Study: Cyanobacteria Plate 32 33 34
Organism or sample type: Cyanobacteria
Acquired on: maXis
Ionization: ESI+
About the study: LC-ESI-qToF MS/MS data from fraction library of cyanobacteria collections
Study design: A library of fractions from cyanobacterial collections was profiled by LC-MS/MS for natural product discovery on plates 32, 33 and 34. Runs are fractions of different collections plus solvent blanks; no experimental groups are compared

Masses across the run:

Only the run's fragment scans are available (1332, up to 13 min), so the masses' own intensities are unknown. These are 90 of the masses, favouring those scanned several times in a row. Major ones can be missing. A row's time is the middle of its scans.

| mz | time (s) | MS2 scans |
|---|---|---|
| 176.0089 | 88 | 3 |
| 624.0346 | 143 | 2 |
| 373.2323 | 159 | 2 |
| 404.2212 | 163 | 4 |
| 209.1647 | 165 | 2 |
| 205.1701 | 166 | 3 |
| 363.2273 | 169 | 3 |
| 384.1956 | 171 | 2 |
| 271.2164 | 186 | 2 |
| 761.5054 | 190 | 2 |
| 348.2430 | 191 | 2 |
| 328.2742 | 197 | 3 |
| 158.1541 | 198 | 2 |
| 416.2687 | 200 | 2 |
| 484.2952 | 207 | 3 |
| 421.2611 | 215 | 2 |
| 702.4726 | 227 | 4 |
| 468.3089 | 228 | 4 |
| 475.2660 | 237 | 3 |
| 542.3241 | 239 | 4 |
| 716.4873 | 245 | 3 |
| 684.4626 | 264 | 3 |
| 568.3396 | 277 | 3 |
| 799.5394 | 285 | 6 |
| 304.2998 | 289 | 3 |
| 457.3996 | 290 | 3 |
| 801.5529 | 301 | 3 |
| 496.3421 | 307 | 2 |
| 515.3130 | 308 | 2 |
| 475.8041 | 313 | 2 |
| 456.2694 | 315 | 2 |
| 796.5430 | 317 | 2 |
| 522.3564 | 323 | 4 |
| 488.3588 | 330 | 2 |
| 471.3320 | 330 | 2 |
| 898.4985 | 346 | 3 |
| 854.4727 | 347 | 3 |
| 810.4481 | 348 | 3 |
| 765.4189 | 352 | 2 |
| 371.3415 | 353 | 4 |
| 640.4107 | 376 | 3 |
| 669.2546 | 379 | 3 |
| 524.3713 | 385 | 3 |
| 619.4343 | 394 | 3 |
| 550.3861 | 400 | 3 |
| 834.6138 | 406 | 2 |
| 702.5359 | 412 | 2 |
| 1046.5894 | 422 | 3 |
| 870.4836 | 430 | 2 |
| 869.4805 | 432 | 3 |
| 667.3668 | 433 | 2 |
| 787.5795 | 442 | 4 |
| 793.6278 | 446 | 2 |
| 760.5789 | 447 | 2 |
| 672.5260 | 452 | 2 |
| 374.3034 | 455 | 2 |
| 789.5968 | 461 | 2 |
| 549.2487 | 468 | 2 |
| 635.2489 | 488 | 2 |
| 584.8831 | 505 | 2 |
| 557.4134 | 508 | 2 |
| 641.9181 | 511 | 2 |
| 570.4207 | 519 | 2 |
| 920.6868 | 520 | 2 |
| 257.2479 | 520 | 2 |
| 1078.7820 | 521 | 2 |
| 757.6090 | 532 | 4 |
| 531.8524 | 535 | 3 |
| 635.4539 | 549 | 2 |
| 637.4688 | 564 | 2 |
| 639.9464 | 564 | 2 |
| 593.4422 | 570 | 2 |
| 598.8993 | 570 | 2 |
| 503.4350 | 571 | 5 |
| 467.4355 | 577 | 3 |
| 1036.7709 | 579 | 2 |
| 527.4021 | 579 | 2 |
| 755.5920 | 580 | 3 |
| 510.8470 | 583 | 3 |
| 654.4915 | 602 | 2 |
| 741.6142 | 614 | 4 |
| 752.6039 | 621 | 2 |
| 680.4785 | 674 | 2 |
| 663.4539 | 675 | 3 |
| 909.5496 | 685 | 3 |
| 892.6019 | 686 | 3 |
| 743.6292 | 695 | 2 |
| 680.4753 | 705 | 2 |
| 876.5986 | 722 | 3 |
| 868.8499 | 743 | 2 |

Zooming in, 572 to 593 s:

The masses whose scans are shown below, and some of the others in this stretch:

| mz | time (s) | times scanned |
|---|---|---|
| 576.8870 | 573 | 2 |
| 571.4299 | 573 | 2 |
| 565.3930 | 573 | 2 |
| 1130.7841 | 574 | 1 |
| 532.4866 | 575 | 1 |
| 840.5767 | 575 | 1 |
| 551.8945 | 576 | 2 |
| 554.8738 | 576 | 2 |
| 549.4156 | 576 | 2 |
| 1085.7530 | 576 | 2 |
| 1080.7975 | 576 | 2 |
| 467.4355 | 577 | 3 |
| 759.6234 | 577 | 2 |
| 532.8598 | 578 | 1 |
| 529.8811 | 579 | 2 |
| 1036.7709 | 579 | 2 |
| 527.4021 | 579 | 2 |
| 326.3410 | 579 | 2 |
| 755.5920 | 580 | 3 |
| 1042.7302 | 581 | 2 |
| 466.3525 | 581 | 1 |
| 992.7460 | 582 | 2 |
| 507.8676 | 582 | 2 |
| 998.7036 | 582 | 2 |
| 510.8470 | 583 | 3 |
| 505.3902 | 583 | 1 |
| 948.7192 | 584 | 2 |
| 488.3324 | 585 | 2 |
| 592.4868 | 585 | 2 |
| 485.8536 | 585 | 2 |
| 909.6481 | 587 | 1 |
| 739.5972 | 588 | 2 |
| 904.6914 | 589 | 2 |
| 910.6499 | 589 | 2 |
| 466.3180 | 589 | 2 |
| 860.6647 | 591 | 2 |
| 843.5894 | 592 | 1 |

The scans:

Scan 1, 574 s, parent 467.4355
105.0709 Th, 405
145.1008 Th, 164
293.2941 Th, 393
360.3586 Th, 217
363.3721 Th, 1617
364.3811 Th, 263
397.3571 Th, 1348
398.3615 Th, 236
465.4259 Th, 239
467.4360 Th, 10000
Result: Ion C32H55N2+, likely [M]+ of C32H55N2; structure open. Confidence 0.91. Class: Azoles.
Possible structures for C32H55N2 [M]+ (probability): CCCCCCCCCCCCCCCCc1n(CCCCC)cc[n+]1CCc1ccccc1 (in silico), p=0.21; none of these, p=0.79
Peak formulas, by exact mass: 467.4360: precursor; 397.3571: C27H45N2+ loss of C5H10; 363.3721: C24H47N2+; 293.2941: C19H37N2+; 145.1008: C11H13+

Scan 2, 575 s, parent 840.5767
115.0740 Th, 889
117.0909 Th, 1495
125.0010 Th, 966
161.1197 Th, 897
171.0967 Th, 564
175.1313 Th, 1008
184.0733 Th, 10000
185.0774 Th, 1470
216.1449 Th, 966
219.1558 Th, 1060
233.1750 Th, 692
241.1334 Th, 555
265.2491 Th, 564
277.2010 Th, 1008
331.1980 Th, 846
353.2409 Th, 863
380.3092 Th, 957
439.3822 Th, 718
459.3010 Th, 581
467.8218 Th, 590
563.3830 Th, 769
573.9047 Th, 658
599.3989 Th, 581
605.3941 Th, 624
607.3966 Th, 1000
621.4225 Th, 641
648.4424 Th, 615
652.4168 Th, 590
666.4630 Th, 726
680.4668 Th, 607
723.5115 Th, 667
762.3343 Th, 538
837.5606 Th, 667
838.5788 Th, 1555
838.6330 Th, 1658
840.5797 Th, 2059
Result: Tentatively the lipid PC 38:5;O2 (C46H82NO10P, [M+H]+). Confidence 0.58.
Peak formulas, by exact mass: 840.5797: precursor; 723.5115: C45H72O5P+; 680.4668: C38H67NO7P+; 652.4168: C32H63NO10P+; 607.3966: C31H60O9P+; 605.3941: C35H58O6P+; 459.3010: C28H44O3P+; 277.2010: C14H29O5+; 233.1750: C12H25O4+; 184.0733: C5H15NO4P+; 117.0909: C6H13O2+

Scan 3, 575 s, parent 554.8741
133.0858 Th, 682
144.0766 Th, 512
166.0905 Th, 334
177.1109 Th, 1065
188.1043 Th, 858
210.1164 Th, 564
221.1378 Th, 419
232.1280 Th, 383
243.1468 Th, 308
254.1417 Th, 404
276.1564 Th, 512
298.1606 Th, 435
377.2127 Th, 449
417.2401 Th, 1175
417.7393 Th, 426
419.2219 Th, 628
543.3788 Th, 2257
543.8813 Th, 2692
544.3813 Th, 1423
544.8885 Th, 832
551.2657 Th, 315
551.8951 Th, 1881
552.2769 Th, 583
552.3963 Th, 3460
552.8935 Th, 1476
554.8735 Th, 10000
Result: Low-mass fragments fit 144.0766 C5H10N3O2+, 133.0858 C6H13O3+. Possible markers: 133.0858 (polyethylene glycol unit). No formula scored well. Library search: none.

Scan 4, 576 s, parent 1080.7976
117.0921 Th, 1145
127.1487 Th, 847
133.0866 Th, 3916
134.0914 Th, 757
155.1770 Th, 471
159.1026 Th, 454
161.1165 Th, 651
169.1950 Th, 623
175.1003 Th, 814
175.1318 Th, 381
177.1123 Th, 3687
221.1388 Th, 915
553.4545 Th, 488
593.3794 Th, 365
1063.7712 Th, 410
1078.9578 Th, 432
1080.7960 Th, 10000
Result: Mass differences fit NH3 to 1063.7712. Low-mass fragments fit 169.1950 C12H25+, 133.0866 C6H13O3+, 127.1487 C9H19+. Possible markers: 133.0866 (polyethylene glycol unit). No formula scored well. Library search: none.

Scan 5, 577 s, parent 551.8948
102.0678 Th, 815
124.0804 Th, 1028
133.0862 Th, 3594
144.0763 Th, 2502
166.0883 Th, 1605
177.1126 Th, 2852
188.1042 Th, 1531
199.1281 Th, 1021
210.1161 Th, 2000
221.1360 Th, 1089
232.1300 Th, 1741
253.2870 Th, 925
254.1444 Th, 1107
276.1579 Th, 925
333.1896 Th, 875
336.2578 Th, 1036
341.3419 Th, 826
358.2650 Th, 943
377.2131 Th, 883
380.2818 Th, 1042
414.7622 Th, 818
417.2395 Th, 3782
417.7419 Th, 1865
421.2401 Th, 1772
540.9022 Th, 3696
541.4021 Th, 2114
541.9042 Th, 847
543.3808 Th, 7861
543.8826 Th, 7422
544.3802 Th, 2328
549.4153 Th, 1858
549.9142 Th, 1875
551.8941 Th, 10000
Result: Low-mass fragments fit 144.0763 C5H10N3O2+, 133.0862 C6H13O3+. Possible markers: 133.0862 (polyethylene glycol unit). No formula scored well. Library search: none.

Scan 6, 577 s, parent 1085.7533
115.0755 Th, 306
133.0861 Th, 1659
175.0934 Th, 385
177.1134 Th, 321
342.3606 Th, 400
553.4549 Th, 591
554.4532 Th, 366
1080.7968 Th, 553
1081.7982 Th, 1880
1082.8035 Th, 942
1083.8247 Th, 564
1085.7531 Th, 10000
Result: Low-mass fragments fit 133.0861 C6H13O3+, 115.0755 C6H11O2+. Possible markers: 133.0861 (polyethylene glycol unit). No formula scored well. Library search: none.

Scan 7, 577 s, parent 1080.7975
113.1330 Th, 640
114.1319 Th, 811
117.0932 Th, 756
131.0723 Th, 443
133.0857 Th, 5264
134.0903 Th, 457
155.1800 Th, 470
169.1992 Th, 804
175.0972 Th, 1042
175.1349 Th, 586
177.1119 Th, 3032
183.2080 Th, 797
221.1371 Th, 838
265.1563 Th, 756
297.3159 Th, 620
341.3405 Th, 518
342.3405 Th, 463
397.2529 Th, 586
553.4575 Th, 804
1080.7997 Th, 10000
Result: Low-mass fragments fit 155.1800 C11H23+, 133.0857 C6H13O3+, 113.1330 C8H17+. Possible markers: 133.0857 (polyethylene glycol unit). No formula scored well. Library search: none.

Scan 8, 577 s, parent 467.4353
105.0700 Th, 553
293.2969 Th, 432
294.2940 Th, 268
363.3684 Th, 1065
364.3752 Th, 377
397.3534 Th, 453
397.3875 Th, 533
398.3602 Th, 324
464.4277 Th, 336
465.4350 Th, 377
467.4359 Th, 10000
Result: Best ion formula, uncertain: C32H55N2+. A better scan would help confirm this.

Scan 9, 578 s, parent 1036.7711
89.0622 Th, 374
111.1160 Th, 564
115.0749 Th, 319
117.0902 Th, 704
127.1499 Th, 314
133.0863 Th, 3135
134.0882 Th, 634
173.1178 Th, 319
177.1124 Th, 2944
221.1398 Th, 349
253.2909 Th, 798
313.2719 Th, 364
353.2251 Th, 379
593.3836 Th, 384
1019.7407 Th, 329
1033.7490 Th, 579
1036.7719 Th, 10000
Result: Tentatively CCCCCCCCCCCCCCCCCCOCCOCCOCCOCCOCCOCCOCCOCCOCCOCCOCCOCCOCCOCCOCCOCCOCCO or a related isomer (C52H106O18, [M+NH4]+). A better scan would help confirm this. Confidence 0.51.
Possible structures for C52H106O18 [M+NH4]+ (probability): CCCCCCCCCCCCCCCCCCOCCOCCOCCOCCOCCOCCOCCOCCOCCOCCOCCOCCOCCOCCOCCOCCOCCO, p=0.36; none of these, p=0.64
Peak formulas, by exact mass: 1036.7719: precursor; 353.2251: C27H29+; 177.1124: C8H17O4+; 173.1178: C9H17O3+; 133.0863: C6H13O3+; 117.0902: C6H13O2+; 115.0749: C6H11O2+; 111.1160: C8H15+

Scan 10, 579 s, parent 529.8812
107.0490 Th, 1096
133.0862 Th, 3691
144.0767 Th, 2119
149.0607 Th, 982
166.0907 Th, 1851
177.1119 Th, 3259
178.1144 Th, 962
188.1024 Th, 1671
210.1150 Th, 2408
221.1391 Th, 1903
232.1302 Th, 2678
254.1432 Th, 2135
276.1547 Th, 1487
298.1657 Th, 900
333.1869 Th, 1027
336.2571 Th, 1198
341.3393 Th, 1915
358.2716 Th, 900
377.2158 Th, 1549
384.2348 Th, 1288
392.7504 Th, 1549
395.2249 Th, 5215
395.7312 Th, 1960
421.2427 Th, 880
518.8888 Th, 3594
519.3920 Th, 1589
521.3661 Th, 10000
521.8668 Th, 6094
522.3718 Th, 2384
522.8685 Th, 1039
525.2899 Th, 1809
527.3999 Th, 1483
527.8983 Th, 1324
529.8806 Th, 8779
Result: Low-mass fragments fit 144.0767 C5H10N3O2+, 133.0862 C6H13O3+, 107.0490 C7H7O+. Possible markers: 133.0862 (polyethylene glycol unit). No formula scored well. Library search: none.

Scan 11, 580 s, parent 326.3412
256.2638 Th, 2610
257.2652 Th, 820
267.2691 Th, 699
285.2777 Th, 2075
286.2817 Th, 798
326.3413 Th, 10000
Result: Likely amylamine-C16:0, CCCCCCCCCCCCCCCC(=O)NCCCCC or a close isomer (C21H43NO, [M+H]+).

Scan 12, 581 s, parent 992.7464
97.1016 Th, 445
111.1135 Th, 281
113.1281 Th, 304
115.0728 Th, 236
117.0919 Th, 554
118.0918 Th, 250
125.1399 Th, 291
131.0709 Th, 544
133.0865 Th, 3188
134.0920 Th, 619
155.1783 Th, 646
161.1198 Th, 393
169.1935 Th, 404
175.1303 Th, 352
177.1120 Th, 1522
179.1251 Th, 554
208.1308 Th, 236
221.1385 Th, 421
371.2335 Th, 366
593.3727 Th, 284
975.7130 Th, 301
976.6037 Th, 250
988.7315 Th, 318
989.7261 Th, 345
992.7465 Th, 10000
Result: Low-mass fragments fit 133.0865 C6H13O3+, 131.0709 C6H11O3+, 97.1016 C7H13+. Possible markers: 133.0865 (polyethylene glycol unit). No formula scored well. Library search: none.

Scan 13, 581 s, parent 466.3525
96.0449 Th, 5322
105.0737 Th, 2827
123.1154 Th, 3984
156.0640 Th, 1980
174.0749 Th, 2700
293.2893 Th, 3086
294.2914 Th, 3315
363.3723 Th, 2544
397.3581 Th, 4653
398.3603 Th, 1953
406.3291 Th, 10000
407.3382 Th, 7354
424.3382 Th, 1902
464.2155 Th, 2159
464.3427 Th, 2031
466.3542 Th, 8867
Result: Best ion formula, uncertain: C27H48NO5+.

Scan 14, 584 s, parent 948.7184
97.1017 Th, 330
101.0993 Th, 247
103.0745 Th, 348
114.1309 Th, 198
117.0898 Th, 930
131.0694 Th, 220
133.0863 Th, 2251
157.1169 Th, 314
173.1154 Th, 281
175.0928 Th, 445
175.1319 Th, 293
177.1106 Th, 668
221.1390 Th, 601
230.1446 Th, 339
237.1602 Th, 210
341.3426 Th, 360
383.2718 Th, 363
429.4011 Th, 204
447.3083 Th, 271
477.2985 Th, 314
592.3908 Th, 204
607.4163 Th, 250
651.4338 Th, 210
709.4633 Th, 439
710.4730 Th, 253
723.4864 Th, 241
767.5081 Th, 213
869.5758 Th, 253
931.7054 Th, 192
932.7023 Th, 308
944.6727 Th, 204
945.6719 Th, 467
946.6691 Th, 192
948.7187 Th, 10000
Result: Composition C48H102NO16+; not identified further. A better scan would help confirm this.

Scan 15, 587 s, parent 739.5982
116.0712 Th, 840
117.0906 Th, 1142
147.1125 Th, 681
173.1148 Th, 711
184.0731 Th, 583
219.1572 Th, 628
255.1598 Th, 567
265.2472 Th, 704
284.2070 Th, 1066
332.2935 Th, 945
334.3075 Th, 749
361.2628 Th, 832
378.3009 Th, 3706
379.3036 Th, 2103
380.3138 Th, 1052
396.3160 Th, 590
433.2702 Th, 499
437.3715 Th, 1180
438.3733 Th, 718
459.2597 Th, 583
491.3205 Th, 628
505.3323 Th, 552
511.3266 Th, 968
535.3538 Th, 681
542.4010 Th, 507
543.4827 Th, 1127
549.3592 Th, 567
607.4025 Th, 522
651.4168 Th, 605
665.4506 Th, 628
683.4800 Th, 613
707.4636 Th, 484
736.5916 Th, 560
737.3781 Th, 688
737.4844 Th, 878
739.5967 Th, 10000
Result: Low-mass fragments fit 147.1125 C6H15N2O2+, 116.0712 C5H10NO2+. No formula scored well. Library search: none.

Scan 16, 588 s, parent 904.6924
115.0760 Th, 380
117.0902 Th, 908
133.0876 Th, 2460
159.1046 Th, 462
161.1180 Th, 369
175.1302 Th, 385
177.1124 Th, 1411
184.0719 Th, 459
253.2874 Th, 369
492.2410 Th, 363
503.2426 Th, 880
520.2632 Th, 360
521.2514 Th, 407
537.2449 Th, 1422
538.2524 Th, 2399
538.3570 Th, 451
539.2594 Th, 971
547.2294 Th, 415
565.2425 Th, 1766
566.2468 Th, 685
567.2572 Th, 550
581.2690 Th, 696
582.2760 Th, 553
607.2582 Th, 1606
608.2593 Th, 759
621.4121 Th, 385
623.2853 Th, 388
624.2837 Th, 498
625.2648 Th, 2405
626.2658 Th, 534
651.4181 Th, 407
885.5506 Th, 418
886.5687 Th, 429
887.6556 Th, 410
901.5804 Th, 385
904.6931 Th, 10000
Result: Best ion formula, uncertain: C46H98NO15+. A better scan would help confirm this.

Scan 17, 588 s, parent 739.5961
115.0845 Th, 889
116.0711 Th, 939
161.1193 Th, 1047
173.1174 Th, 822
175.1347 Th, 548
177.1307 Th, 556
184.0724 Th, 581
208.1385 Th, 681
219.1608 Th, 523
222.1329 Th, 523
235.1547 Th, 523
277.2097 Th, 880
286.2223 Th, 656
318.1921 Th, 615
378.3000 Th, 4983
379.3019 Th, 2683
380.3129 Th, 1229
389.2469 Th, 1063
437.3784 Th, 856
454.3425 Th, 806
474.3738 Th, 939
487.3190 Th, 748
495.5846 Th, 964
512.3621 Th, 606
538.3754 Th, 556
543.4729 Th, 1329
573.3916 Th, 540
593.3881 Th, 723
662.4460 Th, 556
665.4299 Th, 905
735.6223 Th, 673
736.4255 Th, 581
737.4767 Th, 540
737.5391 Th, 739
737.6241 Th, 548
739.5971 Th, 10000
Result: Low-mass fragments fit 173.1174 C9H17O3+, 116.0711 C5H10NO2+. No formula scored well. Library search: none.

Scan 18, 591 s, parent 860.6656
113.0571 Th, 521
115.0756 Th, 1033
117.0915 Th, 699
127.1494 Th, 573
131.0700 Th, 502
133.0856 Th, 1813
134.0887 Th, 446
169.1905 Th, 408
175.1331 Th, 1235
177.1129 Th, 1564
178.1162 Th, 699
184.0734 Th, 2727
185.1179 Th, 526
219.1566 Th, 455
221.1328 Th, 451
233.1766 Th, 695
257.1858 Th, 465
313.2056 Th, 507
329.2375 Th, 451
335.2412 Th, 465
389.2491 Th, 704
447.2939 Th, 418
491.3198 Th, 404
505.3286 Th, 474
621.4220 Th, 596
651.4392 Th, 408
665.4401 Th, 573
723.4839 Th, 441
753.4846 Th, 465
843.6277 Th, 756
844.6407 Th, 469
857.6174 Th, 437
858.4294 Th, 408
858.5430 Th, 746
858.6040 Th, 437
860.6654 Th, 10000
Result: Low-mass fragments fit 117.0915 C6H13O2+, 115.0756 C6H11O2+. No formula scored well. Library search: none.

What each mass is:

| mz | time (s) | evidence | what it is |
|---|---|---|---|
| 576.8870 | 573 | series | probably a PEG-type polymer or detergent, one of a series with steps of C2H4O |
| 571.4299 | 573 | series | probably a PEG-type polymer or detergent, one of a series with steps of C2H4O |
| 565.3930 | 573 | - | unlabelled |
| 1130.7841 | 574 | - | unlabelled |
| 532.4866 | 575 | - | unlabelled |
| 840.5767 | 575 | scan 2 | tentatively PC 38:5;O2, C46H82NO10P [M+H]+ |
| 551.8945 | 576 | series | probably a PEG-type polymer or detergent, one of a series with steps of C2H4O |
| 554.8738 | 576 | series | probably a PEG-type polymer or detergent, one of a series with steps of C2H4O |
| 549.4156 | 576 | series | probably a PEG-type polymer or detergent, one of a series with steps of C2H4O |
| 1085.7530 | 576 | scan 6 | unlabelled |
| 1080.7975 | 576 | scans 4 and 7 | unlabelled |
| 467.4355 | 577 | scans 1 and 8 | probably C32H55N2 [M]+ |
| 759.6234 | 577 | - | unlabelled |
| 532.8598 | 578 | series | probably a PEG-type polymer or detergent, one of a series with steps of C2H4O |
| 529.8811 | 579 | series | probably a PEG-type polymer or detergent, one of a series with steps of C2H4O |
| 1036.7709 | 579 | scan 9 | tentatively CCCCCCCCCCCCCCCCCCOCCOCCOCCOCCOCCOCCOCCOCCOCCOCCOCCOCCOCCOCCOCCOCCOCCO or an isomer, C52H106O18 [M+NH4]+, usually a lab contaminant |
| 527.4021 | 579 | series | probably a PEG-type polymer or detergent, one of a series with steps of C2H4O |
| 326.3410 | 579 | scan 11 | likely amylamine-C16:0 or an isomer, C21H43NO [M+H]+, usually a lab contaminant |
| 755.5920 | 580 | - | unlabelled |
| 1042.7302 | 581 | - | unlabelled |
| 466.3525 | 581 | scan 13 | tentatively C27H48NO5+ |
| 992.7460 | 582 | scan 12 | unlabelled |
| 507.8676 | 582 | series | probably a PEG-type polymer or detergent, one of a series with steps of C2H4O |
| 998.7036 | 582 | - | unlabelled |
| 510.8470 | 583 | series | probably a PEG-type polymer or detergent, one of a series with steps of C2H4O |
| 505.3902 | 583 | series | probably a PEG-type polymer or detergent, one of a series with steps of C2H4O |
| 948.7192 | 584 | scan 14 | probably C48H102NO16+ |
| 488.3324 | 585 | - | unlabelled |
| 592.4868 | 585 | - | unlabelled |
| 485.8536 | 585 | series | probably a PEG-type polymer or detergent, one of a series with steps of C2H4O |
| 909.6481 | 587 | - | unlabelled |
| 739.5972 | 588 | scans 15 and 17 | unlabelled |
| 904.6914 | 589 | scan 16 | tentatively C46H98NO15+ |
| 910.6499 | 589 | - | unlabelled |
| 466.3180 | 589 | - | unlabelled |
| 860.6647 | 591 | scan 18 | unlabelled |
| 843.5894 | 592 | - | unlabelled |